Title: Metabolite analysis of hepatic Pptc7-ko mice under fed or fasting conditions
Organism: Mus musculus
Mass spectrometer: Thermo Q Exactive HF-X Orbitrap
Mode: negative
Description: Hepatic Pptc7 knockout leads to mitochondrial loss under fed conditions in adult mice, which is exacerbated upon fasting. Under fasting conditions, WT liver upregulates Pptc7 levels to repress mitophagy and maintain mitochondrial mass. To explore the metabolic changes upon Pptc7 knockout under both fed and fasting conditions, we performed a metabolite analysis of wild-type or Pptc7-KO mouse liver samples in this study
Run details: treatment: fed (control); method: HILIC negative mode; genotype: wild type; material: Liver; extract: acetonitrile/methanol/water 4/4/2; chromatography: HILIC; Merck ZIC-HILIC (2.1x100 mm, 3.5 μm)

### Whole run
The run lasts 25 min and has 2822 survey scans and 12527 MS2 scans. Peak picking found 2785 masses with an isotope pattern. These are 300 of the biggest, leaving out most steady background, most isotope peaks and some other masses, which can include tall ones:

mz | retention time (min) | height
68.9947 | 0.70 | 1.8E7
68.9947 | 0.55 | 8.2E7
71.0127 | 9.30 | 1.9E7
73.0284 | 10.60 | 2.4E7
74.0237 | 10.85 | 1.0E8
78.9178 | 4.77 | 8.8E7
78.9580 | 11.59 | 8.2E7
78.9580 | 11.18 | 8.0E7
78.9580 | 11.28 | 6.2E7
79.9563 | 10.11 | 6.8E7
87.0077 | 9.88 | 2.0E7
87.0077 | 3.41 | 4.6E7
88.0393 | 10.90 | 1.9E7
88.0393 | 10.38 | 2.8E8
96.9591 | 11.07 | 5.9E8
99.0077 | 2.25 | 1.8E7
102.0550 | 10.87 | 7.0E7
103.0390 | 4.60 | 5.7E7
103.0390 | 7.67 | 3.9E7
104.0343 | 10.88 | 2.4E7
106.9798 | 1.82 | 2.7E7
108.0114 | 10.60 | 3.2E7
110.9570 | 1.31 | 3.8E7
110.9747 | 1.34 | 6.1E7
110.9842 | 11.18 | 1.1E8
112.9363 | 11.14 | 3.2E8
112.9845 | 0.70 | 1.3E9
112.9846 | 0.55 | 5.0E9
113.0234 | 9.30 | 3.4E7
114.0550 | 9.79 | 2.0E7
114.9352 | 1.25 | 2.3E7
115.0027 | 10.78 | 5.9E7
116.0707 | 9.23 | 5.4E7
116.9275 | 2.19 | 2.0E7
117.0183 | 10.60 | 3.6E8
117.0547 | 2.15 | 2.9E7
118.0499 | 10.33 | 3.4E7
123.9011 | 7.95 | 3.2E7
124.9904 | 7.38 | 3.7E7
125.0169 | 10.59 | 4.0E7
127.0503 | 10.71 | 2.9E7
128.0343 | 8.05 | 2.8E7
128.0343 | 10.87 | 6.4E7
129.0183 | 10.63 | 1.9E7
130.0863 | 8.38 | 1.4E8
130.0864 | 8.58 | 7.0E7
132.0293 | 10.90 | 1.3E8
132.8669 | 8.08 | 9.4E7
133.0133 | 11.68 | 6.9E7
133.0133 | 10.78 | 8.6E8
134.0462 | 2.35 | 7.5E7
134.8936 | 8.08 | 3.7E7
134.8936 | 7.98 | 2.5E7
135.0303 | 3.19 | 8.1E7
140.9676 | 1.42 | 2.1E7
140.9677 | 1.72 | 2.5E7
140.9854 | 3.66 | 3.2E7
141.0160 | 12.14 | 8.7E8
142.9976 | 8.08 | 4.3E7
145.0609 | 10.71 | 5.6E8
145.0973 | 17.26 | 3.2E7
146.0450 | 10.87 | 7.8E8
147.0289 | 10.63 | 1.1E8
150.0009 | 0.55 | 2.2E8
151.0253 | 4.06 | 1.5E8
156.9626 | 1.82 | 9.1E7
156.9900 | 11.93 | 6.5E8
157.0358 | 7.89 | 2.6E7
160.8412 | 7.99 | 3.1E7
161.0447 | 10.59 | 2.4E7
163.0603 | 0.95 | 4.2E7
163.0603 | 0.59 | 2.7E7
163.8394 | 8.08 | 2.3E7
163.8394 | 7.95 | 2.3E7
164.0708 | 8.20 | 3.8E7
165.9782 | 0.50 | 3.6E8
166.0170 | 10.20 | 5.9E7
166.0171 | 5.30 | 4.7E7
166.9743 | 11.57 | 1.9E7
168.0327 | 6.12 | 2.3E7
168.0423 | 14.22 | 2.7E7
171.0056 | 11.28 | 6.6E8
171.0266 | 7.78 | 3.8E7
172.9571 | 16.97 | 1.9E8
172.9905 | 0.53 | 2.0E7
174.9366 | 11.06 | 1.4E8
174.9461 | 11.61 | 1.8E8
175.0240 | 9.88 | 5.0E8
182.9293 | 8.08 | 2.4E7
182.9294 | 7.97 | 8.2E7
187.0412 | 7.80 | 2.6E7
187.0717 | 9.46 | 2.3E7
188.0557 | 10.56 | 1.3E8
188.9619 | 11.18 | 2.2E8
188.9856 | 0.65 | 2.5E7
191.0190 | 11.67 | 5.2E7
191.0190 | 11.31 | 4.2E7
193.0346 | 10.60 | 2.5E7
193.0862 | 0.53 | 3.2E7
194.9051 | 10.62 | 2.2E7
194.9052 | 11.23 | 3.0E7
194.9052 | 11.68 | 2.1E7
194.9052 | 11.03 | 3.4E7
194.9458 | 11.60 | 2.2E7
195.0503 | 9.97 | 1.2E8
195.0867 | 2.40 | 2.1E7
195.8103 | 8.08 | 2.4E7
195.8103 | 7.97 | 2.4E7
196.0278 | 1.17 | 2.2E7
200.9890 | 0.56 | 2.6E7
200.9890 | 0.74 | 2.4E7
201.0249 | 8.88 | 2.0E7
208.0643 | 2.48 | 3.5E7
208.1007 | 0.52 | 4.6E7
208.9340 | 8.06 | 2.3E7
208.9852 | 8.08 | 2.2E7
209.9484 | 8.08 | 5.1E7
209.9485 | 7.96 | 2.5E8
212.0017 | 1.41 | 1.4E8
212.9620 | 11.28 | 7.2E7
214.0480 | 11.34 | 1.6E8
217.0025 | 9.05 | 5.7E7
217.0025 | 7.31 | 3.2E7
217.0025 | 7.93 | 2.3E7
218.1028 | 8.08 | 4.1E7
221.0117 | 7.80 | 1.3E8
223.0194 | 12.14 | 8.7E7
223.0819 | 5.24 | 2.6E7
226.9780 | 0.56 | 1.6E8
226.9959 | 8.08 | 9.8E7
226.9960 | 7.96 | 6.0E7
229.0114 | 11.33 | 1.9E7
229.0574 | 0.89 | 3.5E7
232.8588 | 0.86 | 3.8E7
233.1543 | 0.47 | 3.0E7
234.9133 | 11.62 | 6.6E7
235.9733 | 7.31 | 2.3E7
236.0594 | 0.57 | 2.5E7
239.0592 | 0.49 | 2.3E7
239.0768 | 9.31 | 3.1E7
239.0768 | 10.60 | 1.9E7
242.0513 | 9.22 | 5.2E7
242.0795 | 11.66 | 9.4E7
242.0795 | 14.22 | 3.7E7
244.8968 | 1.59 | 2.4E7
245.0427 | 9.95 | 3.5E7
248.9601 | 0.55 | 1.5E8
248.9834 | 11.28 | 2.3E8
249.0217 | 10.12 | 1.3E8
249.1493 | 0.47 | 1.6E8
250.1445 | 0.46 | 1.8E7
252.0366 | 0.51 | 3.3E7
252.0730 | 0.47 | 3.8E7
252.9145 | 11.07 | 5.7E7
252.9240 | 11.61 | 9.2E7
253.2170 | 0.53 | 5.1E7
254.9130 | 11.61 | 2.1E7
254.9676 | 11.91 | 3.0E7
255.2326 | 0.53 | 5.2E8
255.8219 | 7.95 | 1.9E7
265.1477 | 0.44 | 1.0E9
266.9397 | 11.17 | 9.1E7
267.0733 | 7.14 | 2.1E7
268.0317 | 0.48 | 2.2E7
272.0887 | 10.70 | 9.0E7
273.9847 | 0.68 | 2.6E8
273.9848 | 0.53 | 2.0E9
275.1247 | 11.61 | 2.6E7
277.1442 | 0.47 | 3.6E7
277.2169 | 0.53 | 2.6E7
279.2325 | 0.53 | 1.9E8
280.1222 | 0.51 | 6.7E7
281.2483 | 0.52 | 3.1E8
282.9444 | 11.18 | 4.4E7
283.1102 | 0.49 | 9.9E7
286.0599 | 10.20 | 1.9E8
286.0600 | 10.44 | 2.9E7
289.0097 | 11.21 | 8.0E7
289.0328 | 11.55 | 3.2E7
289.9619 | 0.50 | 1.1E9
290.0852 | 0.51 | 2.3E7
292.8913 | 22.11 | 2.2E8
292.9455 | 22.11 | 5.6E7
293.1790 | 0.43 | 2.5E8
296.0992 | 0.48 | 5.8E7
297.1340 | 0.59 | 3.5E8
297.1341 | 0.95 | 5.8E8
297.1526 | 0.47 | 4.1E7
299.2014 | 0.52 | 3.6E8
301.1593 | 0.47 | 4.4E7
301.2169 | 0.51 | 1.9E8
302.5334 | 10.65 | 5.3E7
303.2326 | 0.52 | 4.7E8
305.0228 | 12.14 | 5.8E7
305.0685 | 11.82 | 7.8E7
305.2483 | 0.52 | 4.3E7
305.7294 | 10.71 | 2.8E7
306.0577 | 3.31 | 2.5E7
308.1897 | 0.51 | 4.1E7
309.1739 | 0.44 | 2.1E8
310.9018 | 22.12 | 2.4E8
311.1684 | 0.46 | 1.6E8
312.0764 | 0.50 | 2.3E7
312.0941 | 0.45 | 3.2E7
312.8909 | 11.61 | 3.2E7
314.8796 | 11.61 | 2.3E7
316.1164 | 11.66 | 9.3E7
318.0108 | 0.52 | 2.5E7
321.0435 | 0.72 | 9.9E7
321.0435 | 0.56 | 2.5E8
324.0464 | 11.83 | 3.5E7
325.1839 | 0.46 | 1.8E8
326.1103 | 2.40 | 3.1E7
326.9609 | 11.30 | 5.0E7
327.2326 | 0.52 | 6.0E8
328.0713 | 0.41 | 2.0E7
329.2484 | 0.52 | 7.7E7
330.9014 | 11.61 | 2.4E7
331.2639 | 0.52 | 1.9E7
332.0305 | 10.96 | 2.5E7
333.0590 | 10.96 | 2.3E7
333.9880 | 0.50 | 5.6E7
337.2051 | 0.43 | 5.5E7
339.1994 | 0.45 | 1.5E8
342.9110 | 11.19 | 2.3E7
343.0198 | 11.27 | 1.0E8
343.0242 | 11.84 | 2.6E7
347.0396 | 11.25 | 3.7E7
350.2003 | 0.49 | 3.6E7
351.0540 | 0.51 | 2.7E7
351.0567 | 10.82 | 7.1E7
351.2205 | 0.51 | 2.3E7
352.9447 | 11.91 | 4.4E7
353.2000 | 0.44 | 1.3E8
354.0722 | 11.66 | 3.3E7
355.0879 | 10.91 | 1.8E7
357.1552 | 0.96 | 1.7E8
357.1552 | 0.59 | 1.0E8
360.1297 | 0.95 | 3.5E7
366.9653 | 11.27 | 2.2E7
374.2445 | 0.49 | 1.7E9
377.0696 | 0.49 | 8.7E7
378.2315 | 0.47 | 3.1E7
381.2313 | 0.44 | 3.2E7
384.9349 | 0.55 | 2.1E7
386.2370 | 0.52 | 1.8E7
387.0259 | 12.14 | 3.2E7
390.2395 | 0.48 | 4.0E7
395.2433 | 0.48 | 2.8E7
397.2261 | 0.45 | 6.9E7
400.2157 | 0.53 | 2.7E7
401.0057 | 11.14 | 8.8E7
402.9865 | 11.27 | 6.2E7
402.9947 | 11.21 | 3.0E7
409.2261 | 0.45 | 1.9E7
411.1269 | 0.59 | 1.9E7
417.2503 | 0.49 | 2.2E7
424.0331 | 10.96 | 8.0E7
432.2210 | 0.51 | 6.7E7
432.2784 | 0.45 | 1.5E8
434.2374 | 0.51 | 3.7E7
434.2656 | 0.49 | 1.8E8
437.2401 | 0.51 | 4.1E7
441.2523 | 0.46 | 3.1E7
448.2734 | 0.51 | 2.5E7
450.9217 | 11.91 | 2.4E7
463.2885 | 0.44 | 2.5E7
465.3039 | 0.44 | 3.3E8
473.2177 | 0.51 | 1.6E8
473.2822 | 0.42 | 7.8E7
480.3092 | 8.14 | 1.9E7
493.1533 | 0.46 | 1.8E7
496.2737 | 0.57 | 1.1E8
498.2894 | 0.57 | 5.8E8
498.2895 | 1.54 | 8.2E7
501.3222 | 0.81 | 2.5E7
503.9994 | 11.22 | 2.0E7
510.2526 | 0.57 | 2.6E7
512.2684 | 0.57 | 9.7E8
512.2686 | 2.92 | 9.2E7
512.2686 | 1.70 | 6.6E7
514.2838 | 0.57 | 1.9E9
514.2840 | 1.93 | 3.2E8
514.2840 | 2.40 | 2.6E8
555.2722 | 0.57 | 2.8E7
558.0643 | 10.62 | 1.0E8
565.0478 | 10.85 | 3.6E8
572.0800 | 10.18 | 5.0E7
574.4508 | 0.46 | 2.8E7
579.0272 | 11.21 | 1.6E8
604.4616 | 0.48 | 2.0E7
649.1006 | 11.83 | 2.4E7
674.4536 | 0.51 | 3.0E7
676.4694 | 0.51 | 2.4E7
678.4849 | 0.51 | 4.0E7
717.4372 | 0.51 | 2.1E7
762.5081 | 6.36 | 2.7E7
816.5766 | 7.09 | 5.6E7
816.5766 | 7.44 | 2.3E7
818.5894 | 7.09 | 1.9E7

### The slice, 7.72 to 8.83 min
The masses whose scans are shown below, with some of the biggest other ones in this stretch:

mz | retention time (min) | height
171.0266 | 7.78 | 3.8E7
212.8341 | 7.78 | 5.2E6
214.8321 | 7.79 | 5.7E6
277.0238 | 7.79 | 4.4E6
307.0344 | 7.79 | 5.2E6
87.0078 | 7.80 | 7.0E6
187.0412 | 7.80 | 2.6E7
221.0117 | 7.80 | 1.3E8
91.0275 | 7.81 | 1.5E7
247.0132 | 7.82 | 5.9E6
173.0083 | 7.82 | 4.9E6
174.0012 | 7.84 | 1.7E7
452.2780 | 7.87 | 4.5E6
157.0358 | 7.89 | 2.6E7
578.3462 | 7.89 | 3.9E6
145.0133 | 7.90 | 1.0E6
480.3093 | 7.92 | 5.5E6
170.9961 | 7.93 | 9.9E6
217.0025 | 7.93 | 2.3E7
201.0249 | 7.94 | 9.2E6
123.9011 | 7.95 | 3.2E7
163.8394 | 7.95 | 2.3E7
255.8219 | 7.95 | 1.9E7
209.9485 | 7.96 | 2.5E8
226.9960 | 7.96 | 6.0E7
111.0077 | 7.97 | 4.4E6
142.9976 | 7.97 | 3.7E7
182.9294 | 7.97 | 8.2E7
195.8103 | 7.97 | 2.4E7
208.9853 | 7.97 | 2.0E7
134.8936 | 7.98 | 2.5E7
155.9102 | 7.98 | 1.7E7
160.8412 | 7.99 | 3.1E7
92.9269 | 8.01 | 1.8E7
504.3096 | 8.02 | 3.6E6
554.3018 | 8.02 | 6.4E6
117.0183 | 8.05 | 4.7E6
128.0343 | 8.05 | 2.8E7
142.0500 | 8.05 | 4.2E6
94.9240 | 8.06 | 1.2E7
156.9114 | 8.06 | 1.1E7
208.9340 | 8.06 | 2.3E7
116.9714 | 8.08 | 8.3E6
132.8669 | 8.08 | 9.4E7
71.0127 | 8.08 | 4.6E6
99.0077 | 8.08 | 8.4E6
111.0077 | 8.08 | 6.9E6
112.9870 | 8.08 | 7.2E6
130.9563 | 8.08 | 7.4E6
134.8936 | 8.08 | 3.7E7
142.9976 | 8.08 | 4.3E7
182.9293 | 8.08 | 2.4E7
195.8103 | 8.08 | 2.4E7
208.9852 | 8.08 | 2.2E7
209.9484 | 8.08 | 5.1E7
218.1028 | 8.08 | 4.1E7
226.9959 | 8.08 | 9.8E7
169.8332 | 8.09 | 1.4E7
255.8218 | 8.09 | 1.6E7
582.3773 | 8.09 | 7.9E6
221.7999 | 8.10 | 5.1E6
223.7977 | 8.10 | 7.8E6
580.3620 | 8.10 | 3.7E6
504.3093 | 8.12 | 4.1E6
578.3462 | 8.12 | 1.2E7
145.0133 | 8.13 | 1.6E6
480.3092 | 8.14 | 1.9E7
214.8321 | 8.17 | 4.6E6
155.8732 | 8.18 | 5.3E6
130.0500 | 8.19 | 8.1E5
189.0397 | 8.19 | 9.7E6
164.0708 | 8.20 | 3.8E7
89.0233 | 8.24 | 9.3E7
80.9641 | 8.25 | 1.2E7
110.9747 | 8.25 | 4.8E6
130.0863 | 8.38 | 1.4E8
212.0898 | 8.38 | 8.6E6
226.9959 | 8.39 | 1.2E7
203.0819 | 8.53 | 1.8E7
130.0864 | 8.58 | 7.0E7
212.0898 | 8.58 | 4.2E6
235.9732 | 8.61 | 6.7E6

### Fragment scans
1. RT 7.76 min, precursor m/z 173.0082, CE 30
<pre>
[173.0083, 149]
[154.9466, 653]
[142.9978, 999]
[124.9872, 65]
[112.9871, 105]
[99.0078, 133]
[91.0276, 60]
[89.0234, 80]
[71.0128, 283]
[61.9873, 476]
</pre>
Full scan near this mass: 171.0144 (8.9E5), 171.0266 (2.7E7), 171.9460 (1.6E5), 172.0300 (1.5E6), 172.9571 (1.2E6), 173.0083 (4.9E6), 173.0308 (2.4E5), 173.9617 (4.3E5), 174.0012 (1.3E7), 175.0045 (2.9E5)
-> The ion is C6H5O6-. Likely class: Lactones.
Annotated peaks: 71.0128: C3H3O2-; 89.0234: C3H5O3- loss of C3O3; 99.0078: C4H3O3- loss of C2H2O3; 112.9871: C4HO4- loss of C2H4O2; 142.9978: C5H3O5- loss of CH2O; 173.0083: C6H5O6- (precursor)

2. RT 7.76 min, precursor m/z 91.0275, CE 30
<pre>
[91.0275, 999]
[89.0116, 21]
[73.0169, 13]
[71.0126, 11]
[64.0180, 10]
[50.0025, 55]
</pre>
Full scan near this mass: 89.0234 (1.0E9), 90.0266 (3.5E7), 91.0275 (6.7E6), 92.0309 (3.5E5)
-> Mass differences fit H2O to 73.0169. No confident formula. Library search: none.

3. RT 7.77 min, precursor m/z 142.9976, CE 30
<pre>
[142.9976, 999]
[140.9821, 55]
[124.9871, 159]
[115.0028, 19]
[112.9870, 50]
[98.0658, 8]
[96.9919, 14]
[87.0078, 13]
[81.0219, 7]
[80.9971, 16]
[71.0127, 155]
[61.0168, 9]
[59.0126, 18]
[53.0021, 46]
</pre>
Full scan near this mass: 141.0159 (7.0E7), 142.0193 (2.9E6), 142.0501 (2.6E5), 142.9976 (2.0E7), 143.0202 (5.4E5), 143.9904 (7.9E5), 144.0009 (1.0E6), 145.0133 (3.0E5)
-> The ion is C5H3O5-.
Annotated peaks: 53.0021: C3HO- loss of C2H2O4; 59.0126: C2H3O2- loss of C3O3; 71.0127: C3H3O2- loss of C2O3; 80.9971: C4HO2- loss of CH2O3; 87.0078: C3H3O3- loss of C2O2; 96.9919: C4HO3- loss of CH2O2; 112.9870: C4HO4- loss of CH2O; 115.0028: C4H3O4- loss of CO; 142.9976: C5H3O5- (precursor)

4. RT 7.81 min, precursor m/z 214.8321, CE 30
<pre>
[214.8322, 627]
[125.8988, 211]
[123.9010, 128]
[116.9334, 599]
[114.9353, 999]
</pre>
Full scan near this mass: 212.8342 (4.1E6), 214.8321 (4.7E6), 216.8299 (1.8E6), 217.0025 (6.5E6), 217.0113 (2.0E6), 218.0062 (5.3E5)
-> Likely inorganic or metal-containing ion.

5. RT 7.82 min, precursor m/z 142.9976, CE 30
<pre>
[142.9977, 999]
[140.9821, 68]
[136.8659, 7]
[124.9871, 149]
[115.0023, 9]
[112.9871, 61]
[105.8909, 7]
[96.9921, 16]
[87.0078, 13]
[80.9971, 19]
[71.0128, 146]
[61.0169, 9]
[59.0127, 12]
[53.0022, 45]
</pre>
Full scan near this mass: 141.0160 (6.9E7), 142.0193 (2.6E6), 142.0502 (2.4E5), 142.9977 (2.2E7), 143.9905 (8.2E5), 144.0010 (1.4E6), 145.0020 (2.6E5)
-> The ion is C5H3O5-.
Annotated peaks: 53.0022: C3HO- loss of C2H2O4; 59.0127: C2H3O2- loss of C3O3; 71.0128: C3H3O2- loss of C2O3; 80.9971: C4HO2- loss of CH2O3; 87.0078: C3H3O3- loss of C2O2; 96.9921: C4HO3- loss of CH2O2; 112.9871: C4HO4- loss of CH2O; 115.0023: C4H3O4- loss of CO; 142.9977: C5H3O5- (precursor)

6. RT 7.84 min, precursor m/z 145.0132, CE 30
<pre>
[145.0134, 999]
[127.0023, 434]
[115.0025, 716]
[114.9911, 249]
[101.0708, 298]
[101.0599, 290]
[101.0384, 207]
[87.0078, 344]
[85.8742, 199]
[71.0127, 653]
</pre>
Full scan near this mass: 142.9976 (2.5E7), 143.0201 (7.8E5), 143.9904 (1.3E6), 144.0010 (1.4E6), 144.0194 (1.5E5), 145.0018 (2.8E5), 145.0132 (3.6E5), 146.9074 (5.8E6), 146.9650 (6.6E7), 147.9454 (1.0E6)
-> The ion is C5H5O5-.
Annotated peaks: 71.0127: C3H3O2- loss of C2H2O3; 87.0078: C3H3O3- loss of C2H2O2; 115.0025: C4H3O4- loss of CH2O; 127.0023: C5H3O4- loss of H2O; 145.0134: C5H5O5- (precursor)

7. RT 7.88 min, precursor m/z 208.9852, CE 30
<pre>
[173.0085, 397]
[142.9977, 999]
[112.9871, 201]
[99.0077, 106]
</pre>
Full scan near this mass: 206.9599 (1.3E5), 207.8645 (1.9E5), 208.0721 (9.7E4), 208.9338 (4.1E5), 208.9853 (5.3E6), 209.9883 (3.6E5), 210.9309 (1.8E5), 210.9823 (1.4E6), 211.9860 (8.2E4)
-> The ion is C6H6ClO6-.
Annotated peaks: 99.0077: C4H3O3-; 112.9871: C4HO4- loss of C2H5ClO2; 142.9977: C5H3O5- loss of CH3ClO; 173.0085: C6H5O6- loss of HCl

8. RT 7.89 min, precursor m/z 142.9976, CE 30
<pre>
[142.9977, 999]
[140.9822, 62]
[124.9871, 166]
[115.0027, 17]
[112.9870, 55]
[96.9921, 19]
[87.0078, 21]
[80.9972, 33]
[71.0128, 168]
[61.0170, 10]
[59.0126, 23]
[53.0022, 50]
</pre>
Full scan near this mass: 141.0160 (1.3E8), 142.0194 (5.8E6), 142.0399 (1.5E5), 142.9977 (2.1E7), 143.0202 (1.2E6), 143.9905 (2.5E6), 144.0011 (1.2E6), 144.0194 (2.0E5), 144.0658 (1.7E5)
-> The ion is C5H3O5-.
Annotated peaks: 53.0022: C3HO- loss of C2H2O4; 59.0126: C2H3O2- loss of C3O3; 71.0128: C3H3O2- loss of C2O3; 80.9972: C4HO2- loss of CH2O3; 87.0078: C3H3O3- loss of C2O2; 96.9921: C4HO3- loss of CH2O2; 112.9870: C4HO4- loss of CH2O; 115.0027: C4H3O4- loss of CO; 142.9977: C5H3O5- (precursor)

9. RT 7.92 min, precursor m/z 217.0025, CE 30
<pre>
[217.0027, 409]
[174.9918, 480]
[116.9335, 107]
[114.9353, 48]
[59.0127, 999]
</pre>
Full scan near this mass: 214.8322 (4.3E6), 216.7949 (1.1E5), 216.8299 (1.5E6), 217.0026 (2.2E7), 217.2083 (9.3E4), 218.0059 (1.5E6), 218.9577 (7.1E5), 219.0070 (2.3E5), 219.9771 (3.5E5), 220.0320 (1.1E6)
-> The ion is C4H9O8S-. This ion alone may not settle the call.
Annotated peaks: 59.0127: C2H3O2-; 174.9918: C2H7O7S- loss of C2H2O; 217.0027: C4H9O8S- (precursor)

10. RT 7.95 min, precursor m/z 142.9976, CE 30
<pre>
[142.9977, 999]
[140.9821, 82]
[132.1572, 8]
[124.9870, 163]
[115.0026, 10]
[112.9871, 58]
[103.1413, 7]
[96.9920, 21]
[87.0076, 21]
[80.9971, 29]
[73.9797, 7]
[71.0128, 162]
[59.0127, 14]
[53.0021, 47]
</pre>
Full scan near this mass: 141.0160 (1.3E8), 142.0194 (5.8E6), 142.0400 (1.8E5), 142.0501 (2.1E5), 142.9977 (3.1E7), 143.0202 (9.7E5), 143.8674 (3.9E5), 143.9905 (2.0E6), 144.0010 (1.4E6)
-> The ion is C5H3O5-.
Annotated peaks: 53.0021: C3HO- loss of C2H2O4; 59.0127: C2H3O2- loss of C3O3; 71.0128: C3H3O2- loss of C2O3; 80.9971: C4HO2- loss of CH2O3; 87.0076: C3H3O3- loss of C2O2; 96.9920: C4HO3- loss of CH2O2; 112.9871: C4HO4- loss of CH2O; 115.0026: C4H3O4- loss of CO; 142.9977: C5H3O5- (precursor)

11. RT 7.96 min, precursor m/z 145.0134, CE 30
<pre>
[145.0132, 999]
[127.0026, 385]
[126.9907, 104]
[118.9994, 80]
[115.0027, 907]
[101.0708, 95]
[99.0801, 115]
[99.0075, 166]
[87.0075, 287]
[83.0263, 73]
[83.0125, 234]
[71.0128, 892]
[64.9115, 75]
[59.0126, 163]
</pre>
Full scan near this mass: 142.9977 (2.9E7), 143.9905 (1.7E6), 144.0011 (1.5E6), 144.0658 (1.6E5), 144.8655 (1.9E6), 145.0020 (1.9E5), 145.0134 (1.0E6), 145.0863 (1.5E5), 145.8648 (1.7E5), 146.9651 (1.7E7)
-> The ion is C5H5O5-.
Annotated peaks: 59.0126: C2H3O2- loss of C3H2O3; 71.0128: C3H3O2- loss of C2H2O3; 83.0125: C4H3O2- loss of CH2O3; 87.0075: C3H3O3- loss of C2H2O2; 99.0075: C4H3O3- loss of CH2O2; 115.0027: C4H3O4- loss of CH2O; 127.0026: C5H3O4- loss of H2O; 145.0132: C5H5O5- (precursor)

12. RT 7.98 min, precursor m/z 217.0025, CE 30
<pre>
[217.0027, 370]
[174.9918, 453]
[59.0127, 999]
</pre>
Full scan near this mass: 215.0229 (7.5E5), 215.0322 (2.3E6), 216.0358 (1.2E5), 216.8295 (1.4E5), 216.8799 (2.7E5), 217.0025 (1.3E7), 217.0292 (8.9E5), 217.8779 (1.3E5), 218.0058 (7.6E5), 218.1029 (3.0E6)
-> The ion is C4H9O8S-. This ion alone may not settle the call.
Annotated peaks: 59.0127: C2H3O2-; 174.9918: C2H7O7S- loss of C2H2O; 217.0027: C4H9O8S- (precursor)

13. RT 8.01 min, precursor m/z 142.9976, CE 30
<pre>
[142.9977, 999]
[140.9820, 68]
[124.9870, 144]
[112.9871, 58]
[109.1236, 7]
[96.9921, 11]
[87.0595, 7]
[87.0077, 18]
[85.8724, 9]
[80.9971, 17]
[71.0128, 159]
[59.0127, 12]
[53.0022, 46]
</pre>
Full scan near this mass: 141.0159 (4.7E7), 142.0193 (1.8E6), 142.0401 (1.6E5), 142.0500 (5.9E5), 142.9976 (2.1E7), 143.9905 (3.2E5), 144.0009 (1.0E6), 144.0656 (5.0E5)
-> The ion is C5H3O5-.
Annotated peaks: 53.0022: C3HO- loss of C2H2O4; 59.0127: C2H3O2- loss of C3O3; 71.0128: C3H3O2- loss of C2O3; 80.9971: C4HO2- loss of CH2O3; 87.0077: C3H3O3- loss of C2O2; 96.9921: C4HO3- loss of CH2O2; 112.9871: C4HO4- loss of CH2O; 142.9977: C5H3O5- (precursor)

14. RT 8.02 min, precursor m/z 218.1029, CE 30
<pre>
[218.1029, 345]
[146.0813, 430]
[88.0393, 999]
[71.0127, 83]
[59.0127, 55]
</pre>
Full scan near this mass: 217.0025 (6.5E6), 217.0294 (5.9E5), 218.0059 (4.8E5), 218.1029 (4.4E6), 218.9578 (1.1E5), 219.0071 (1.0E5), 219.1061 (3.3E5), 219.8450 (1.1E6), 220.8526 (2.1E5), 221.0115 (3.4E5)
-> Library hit: pantothenic acid; C9H17NO5; [M-H]-; CC(C)(CO)C(O)C(=O)NCCC(=O)O.
Annotated peaks: 59.0127: C2H3O2- acetate or sugar cross-ring ion; 71.0127: C3H3O2-; 88.0393: C3H6NO2-; 146.0813: C6H12NO3- (*NC(=O)C(O)C(C)(C)CO); 218.1029: C9H16NO5- (precursor)

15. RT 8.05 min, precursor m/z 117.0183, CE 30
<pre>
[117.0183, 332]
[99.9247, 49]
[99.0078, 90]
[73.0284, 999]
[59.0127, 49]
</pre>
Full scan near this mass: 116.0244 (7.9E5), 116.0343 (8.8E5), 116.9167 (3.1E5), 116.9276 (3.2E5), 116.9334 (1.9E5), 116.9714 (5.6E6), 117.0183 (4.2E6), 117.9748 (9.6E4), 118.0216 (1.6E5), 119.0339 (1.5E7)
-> The ion is C4H5O4-.
Annotated peaks: 59.0127: C2H3O2- loss of C2H2O2; 73.0284: C3H5O2- loss of CO2; 99.0078: C4H3O3- loss of H2O; 117.0183: C4H5O4- (precursor)

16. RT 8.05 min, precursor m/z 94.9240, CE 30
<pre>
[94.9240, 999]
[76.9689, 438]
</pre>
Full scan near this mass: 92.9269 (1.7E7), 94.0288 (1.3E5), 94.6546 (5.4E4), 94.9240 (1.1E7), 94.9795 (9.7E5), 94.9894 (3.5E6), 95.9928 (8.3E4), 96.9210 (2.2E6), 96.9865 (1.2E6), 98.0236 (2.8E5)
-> Likely inorganic or metal-containing ion.

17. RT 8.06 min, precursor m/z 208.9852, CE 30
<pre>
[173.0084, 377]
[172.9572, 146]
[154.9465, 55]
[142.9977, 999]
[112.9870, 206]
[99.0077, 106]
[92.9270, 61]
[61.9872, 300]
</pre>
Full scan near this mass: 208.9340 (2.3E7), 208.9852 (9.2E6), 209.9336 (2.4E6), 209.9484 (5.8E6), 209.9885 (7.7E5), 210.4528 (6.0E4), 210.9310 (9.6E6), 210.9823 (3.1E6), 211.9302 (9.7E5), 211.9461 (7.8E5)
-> The ion is C6H6ClO6-.
Annotated peaks: 99.0077: C4H3O3-; 112.9870: C4HO4- loss of C2H5ClO2; 142.9977: C5H3O5- loss of CH3ClO; 173.0084: C6H5O6- loss of HCl

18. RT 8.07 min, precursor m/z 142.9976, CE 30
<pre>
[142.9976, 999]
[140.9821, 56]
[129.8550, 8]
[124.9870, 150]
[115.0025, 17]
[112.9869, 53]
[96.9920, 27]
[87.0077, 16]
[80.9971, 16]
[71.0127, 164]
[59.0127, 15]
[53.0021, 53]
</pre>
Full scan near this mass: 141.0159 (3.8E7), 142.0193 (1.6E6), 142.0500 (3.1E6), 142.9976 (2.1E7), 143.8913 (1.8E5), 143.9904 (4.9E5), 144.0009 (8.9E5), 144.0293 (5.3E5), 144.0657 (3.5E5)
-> The ion is C5H3O5-.
Annotated peaks: 53.0021: C3HO- loss of C2H2O4; 59.0127: C2H3O2- loss of C3O3; 71.0127: C3H3O2- loss of C2O3; 80.9971: C4HO2- loss of CH2O3; 87.0077: C3H3O3- loss of C2O2; 96.9920: C4HO3- loss of CH2O2; 112.9869: C4HO4- loss of CH2O; 115.0025: C4H3O4- loss of CO; 142.9976: C5H3O5- (precursor)

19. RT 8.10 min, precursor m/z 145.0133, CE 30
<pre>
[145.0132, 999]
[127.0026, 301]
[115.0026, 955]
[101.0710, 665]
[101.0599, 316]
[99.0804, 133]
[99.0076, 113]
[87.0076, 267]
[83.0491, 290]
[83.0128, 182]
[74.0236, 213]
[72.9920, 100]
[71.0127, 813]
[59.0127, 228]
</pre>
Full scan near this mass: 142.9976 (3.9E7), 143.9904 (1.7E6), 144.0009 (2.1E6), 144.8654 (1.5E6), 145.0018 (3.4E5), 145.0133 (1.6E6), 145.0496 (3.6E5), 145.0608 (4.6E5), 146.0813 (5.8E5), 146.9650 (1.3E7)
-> The ion is C5H5O5-.
Annotated peaks: 59.0127: C2H3O2- loss of C3H2O3; 71.0127: C3H3O2- loss of C2H2O3; 72.9920: C2HO3- loss of C3H4O2; 83.0128: C4H3O2- loss of CH2O3; 87.0076: C3H3O3- loss of C2H2O2; 99.0076: C4H3O3- loss of CH2O2; 115.0026: C4H3O4- loss of CH2O; 127.0026: C5H3O4- loss of H2O; 145.0132: C5H5O5- (precursor)

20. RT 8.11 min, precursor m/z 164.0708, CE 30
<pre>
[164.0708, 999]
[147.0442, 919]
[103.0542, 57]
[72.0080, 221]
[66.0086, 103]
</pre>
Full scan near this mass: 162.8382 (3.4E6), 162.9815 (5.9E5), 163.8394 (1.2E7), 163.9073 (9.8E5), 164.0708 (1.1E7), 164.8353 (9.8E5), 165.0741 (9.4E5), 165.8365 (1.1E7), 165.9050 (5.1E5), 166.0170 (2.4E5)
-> Phenylalanine, NC(Cc1ccccc1)C(=O)O; C9H11NO2, [M-H]-. No standard was run. Likely class: Carboxylic acids and derivatives.
Annotated peaks: 72.0080: C2H2NO2- loss of C7H8; 103.0542: C8H7- loss of CH3NO2; 147.0442: C9H7O2- loss of NH3; 164.0708: C9H10NO2- (precursor)
Possible structures for C9H11NO2 [M-H]- (probability): Phenylalanine, NC(Cc1ccccc1)C(=O)O, p=0.97; not listed, p=0.03

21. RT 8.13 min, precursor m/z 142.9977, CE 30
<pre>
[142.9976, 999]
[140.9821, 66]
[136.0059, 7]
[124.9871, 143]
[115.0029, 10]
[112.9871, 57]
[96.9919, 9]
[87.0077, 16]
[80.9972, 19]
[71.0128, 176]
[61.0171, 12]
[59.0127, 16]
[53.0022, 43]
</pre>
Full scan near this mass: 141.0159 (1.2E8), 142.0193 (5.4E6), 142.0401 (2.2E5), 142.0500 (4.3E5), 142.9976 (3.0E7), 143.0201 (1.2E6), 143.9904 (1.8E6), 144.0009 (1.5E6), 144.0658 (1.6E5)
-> The ion is C5H3O5-.
Annotated peaks: 53.0022: C3HO- loss of C2H2O4; 59.0127: C2H3O2- loss of C3O3; 71.0128: C3H3O2- loss of C2O3; 80.9972: C4HO2- loss of CH2O3; 87.0077: C3H3O3- loss of C2O2; 96.9919: C4HO3- loss of CH2O2; 112.9871: C4HO4- loss of CH2O; 115.0029: C4H3O4- loss of CO; 142.9976: C5H3O5- (precursor)

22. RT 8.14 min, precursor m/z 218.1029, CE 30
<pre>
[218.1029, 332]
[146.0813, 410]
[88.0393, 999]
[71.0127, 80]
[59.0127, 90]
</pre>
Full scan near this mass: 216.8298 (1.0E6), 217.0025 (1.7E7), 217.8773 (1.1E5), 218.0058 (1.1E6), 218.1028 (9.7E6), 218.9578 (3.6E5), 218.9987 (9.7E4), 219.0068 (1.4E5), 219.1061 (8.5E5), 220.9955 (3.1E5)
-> Putatively pantothenic acid (C9H17NO5, [M-H]-): CC(C)(CO)C(O)C(=O)NCCC(=O)O. (Organooxygen compounds).
Annotated peaks: 59.0127: C2H3O2- acetate or sugar cross-ring ion; 71.0127: C3H3O2-; 88.0393: C3H6NO2-; 146.0813: C6H12NO3- (*NC(=O)C(O)C(C)(C)CO); 218.1029: C9H16NO5- (precursor)

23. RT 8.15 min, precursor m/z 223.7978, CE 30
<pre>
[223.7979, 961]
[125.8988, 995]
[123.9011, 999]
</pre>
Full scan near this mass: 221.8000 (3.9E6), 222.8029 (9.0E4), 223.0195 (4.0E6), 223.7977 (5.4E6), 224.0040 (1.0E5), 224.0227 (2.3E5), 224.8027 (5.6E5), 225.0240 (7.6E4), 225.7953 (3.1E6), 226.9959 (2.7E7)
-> Likely inorganic or metal-containing ion.

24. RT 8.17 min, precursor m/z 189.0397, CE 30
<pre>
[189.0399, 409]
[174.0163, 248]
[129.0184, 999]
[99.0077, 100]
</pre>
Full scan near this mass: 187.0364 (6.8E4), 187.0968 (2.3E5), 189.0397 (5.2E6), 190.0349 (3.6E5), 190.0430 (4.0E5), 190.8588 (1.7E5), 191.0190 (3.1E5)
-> The ion is C7H9O6-.
Annotated peaks: 99.0077: C4H3O3- loss of C3H6O3; 129.0184: C5H5O4- loss of C2H4O2; 189.0399: C7H9O6- (precursor)

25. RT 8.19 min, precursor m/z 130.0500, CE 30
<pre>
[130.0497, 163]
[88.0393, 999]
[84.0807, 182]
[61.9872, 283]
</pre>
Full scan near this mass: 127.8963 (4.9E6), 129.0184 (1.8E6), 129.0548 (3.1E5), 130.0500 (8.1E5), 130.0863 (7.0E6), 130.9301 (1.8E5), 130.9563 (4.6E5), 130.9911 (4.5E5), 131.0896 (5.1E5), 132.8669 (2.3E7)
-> The ion is C5H8NO3-.
Annotated peaks: 88.0393: C3H6NO2- loss of C2H2O; 130.0497: C5H8NO3- (precursor)

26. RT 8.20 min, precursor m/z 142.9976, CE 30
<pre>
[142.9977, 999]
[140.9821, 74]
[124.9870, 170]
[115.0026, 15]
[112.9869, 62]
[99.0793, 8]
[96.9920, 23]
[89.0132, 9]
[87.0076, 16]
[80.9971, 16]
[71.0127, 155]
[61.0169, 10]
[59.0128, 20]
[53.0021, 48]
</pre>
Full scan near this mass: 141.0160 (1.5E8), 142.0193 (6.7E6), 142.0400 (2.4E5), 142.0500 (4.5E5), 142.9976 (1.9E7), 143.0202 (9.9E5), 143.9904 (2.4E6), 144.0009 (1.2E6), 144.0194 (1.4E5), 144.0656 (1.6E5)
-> The ion is C5H3O5-.
Annotated peaks: 53.0021: C3HO- loss of C2H2O4; 59.0128: C2H3O2- loss of C3O3; 71.0127: C3H3O2- loss of C2O3; 80.9971: C4HO2- loss of CH2O3; 87.0076: C3H3O3- loss of C2O2; 96.9920: C4HO3- loss of CH2O2; 112.9869: C4HO4- loss of CH2O; 115.0026: C4H3O4- loss of CO; 142.9977: C5H3O5- (precursor)

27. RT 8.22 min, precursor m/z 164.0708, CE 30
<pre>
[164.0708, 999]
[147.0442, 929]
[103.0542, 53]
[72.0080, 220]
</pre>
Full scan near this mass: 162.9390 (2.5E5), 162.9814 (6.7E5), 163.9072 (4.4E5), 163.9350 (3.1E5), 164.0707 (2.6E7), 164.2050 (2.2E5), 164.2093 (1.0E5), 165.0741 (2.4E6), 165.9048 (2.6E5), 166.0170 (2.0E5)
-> Phenylalanine, NC(Cc1ccccc1)C(=O)O; C9H11NO2, [M-H]-. No standard was run. Likely class: Carboxylic acids and derivatives.
Annotated peaks: 72.0080: C2H2NO2- loss of C7H8; 103.0542: C8H7- loss of CH3NO2; 147.0442: C9H7O2- loss of NH3; 164.0708: C9H10NO2- (precursor)
Possible structures for C9H11NO2 [M-H]- (probability): Phenylalanine, NC(Cc1ccccc1)C(=O)O, p=0.97; not listed, p=0.03

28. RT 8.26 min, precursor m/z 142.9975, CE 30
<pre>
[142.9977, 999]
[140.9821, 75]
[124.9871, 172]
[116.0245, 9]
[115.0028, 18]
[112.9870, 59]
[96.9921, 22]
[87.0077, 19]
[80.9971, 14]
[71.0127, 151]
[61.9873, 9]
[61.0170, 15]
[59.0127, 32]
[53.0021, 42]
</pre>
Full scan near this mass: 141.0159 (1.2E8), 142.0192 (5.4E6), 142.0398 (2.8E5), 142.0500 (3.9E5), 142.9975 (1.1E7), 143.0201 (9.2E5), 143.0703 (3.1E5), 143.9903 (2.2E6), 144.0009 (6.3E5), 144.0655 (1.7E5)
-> The ion is C5H3O5-.
Annotated peaks: 53.0021: C3HO- loss of C2H2O4; 59.0127: C2H3O2- loss of C3O3; 71.0127: C3H3O2- loss of C2O3; 80.9971: C4HO2- loss of CH2O3; 87.0077: C3H3O3- loss of C2O2; 96.9921: C4HO3- loss of CH2O2; 112.9870: C4HO4- loss of CH2O; 115.0028: C4H3O4- loss of CO; 142.9977: C5H3O5- (precursor)

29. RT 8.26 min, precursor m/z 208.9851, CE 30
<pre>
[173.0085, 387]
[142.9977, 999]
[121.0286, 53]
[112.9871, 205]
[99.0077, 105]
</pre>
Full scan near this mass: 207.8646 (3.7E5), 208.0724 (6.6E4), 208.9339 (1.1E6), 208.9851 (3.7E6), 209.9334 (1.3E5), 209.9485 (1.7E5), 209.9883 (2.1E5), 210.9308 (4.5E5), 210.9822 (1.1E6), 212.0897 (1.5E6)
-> The ion is C6H6ClO6-.
Annotated peaks: 99.0077: C4H3O3-; 112.9871: C4HO4- loss of C2H5ClO2; 142.9977: C5H3O5- loss of CH3ClO; 173.0085: C6H5O6- loss of HCl

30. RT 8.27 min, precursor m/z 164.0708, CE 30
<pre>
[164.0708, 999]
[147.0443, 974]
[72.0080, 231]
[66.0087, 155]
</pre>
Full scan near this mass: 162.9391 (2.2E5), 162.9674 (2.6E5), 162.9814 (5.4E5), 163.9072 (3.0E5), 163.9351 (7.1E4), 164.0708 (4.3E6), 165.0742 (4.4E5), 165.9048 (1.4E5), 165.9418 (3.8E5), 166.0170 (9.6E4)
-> Phenylalanine, NC(Cc1ccccc1)C(=O)O; C9H11NO2, [M-H]-. No standard was run. Likely class: Carboxylic acids and derivatives.
Annotated peaks: 72.0080: C2H2NO2- loss of C7H8; 147.0443: C9H7O2- loss of NH3; 164.0708: C9H10NO2- (precursor)
Possible structures for C9H11NO2 [M-H]- (probability): Phenylalanine, NC(Cc1ccccc1)C(=O)O, p=0.96; not listed, p=0.04

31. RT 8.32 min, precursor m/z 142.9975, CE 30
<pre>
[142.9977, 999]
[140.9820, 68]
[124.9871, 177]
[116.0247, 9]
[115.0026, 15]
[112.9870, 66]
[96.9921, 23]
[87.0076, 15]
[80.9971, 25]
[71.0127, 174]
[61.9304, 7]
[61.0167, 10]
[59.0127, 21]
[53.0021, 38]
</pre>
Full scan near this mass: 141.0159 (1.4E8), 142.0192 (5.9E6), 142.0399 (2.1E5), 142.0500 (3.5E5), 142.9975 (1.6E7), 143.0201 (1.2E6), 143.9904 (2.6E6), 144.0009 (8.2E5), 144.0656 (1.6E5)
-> Elutes with scan 29, whose fragments include this mass, so it may be a piece broken off in the ion source. Without that clue: The ion is C5H3O5-.
Annotated peaks: 53.0021: C3HO- loss of C2H2O4; 59.0127: C2H3O2- loss of C3O3; 71.0127: C3H3O2- loss of C2O3; 80.9971: C4HO2- loss of CH2O3; 87.0076: C3H3O3- loss of C2O2; 96.9921: C4HO3- loss of CH2O2; 112.9870: C4HO4- loss of CH2O; 115.0026: C4H3O4- loss of CO; 142.9977: C5H3O5- (precursor)

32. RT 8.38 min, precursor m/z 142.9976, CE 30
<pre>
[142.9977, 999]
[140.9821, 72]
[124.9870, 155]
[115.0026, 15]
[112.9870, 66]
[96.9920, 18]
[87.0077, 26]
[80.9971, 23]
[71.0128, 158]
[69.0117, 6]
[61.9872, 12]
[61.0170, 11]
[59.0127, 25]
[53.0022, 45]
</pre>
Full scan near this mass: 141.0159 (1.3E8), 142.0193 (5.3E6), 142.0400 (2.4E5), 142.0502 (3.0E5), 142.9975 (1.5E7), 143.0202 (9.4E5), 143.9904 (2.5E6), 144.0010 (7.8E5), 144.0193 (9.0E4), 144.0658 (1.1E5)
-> Comes out with scan 29, which has this ion among its fragments, so it may be a piece formed before the scan. Without that clue: The ion is C5H3O5-.
Annotated peaks: 53.0022: C3HO- loss of C2H2O4; 59.0127: C2H3O2- loss of C3O3; 71.0128: C3H3O2- loss of C2O3; 80.9971: C4HO2- loss of CH2O3; 87.0077: C3H3O3- loss of C2O2; 96.9920: C4HO3- loss of CH2O2; 112.9870: C4HO4- loss of CH2O; 115.0026: C4H3O4- loss of CO; 142.9977: C5H3O5- (precursor)

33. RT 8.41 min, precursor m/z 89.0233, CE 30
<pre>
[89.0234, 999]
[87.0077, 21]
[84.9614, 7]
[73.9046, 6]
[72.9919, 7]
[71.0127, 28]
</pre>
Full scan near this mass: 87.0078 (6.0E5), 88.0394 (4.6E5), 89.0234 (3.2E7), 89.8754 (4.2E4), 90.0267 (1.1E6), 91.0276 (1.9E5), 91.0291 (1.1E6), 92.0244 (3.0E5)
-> Formula C3H6O3 ([M-H]-), rings plus double bonds: 1. No structure assigned.
Annotated peaks: 71.0127: C3H3O2- loss of H2O; 72.9919: C2HO3- loss of CH4; 89.0234: C3H5O3- (precursor)

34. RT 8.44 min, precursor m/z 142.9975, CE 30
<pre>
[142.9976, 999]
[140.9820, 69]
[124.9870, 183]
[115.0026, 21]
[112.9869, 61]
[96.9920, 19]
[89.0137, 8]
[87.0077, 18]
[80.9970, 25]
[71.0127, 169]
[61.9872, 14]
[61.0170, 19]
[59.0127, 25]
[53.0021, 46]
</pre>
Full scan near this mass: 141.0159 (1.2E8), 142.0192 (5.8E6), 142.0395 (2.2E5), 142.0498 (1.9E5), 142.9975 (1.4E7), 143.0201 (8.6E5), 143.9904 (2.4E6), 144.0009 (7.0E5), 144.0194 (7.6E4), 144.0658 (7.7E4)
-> Appears at about the same time as scan 29, which has this ion among its fragments, so it may be a piece formed before the scan. Without that clue: The ion is C5H3O5-.
Annotated peaks: 53.0021: C3HO- loss of C2H2O4; 59.0127: C2H3O2- loss of C3O3; 71.0127: C3H3O2- loss of C2O3; 80.9970: C4HO2- loss of CH2O3; 87.0077: C3H3O3- loss of C2O2; 96.9920: C4HO3- loss of CH2O2; 112.9869: C4HO4- loss of CH2O; 115.0026: C4H3O4- loss of CO; 142.9976: C5H3O5- (precursor)

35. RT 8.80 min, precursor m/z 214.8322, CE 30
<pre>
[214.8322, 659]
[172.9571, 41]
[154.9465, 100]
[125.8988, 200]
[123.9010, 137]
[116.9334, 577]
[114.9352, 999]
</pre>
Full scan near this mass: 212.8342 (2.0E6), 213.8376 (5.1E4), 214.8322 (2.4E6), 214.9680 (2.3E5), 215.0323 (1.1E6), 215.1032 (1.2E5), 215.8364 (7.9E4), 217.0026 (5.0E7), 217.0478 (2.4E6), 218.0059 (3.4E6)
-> Likely inorganic or metal-containing ion.

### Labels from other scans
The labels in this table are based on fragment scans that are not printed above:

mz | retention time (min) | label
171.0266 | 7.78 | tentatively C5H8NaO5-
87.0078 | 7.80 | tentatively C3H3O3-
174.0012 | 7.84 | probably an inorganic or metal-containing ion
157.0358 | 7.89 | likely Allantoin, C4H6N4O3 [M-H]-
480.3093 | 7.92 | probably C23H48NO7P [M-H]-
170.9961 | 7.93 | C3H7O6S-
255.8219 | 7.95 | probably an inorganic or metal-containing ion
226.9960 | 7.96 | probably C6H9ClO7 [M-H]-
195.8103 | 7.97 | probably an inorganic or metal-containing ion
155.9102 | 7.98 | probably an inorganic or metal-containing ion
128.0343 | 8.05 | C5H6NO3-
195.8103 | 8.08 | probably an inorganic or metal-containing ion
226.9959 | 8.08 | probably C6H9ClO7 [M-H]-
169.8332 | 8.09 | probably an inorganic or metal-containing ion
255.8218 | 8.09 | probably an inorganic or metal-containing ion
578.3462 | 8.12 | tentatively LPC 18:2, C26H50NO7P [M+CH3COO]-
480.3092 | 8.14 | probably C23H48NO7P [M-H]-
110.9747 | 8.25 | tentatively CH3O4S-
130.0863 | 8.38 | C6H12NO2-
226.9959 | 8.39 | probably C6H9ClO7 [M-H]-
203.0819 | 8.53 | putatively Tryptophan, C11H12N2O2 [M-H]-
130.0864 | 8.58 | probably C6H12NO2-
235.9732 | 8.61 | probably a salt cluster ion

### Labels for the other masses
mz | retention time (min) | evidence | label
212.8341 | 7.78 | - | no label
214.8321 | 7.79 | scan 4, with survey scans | probably an isotope peak of 212.8341
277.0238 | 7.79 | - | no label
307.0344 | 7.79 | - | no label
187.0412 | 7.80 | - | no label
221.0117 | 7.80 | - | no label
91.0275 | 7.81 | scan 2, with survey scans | probably an isotope peak of 89.0234
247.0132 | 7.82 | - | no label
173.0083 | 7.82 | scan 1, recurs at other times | C6H5O6- (perhaps background, or a peak's tail)
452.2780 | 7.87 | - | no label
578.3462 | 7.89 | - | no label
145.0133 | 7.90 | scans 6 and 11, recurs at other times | C5H5O5- (perhaps background, or a peak's tail)
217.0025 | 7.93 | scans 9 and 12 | probably C4H9O8S-
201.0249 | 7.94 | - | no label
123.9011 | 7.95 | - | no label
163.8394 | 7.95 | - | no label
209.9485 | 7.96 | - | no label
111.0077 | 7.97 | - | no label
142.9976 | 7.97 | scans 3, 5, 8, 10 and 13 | C5H3O5-
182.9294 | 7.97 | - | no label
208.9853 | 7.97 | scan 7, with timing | probably [M-H-H2O]- of the molecule that gives 226.9960 (C6H9ClO7)
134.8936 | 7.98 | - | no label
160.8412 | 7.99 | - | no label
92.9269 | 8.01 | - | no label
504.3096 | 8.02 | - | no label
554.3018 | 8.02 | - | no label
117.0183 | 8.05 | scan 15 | C4H5O4-
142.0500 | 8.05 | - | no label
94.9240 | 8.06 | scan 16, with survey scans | probably an isotope peak of 92.9269
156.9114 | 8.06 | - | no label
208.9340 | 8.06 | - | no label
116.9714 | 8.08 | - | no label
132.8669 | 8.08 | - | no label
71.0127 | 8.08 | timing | probably an in-source fragment of the molecule that gives 142.9976 (C5H3O5-)
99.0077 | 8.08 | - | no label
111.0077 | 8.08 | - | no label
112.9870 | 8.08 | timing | probably an in-source fragment of the molecule that gives 142.9976 (C5H3O5-)
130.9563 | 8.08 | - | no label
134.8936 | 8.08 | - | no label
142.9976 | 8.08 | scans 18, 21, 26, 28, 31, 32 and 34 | C5H3O5-
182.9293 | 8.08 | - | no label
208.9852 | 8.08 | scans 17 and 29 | C6H6ClO6-
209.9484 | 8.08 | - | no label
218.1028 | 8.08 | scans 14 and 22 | putatively pantothenic acid, C9H17NO5 [M-H]-
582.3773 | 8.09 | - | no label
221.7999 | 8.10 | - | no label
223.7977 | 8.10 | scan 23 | probably an inorganic or metal-containing ion
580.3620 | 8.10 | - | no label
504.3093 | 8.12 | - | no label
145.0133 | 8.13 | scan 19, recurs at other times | C5H5O5- (perhaps background, or a peak's tail)
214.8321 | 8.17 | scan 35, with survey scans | probably an isotope peak of 212.8341
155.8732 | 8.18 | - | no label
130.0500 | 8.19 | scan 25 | C5H8NO3-
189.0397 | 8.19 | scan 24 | C7H9O6-
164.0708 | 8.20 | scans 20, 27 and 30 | Phenylalanine, C9H11NO2 [M-H]-
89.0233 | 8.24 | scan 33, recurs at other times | probably C3H6O3 [M-H]- (perhaps background, or a peak's tail)
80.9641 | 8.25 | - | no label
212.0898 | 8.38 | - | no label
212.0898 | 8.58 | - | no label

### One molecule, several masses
- At 7.96 min, 2 masses probably come from one molecule, C6H9ClO7: 226.9960 [M-H]- and 208.9853 [M-H-H2O]-.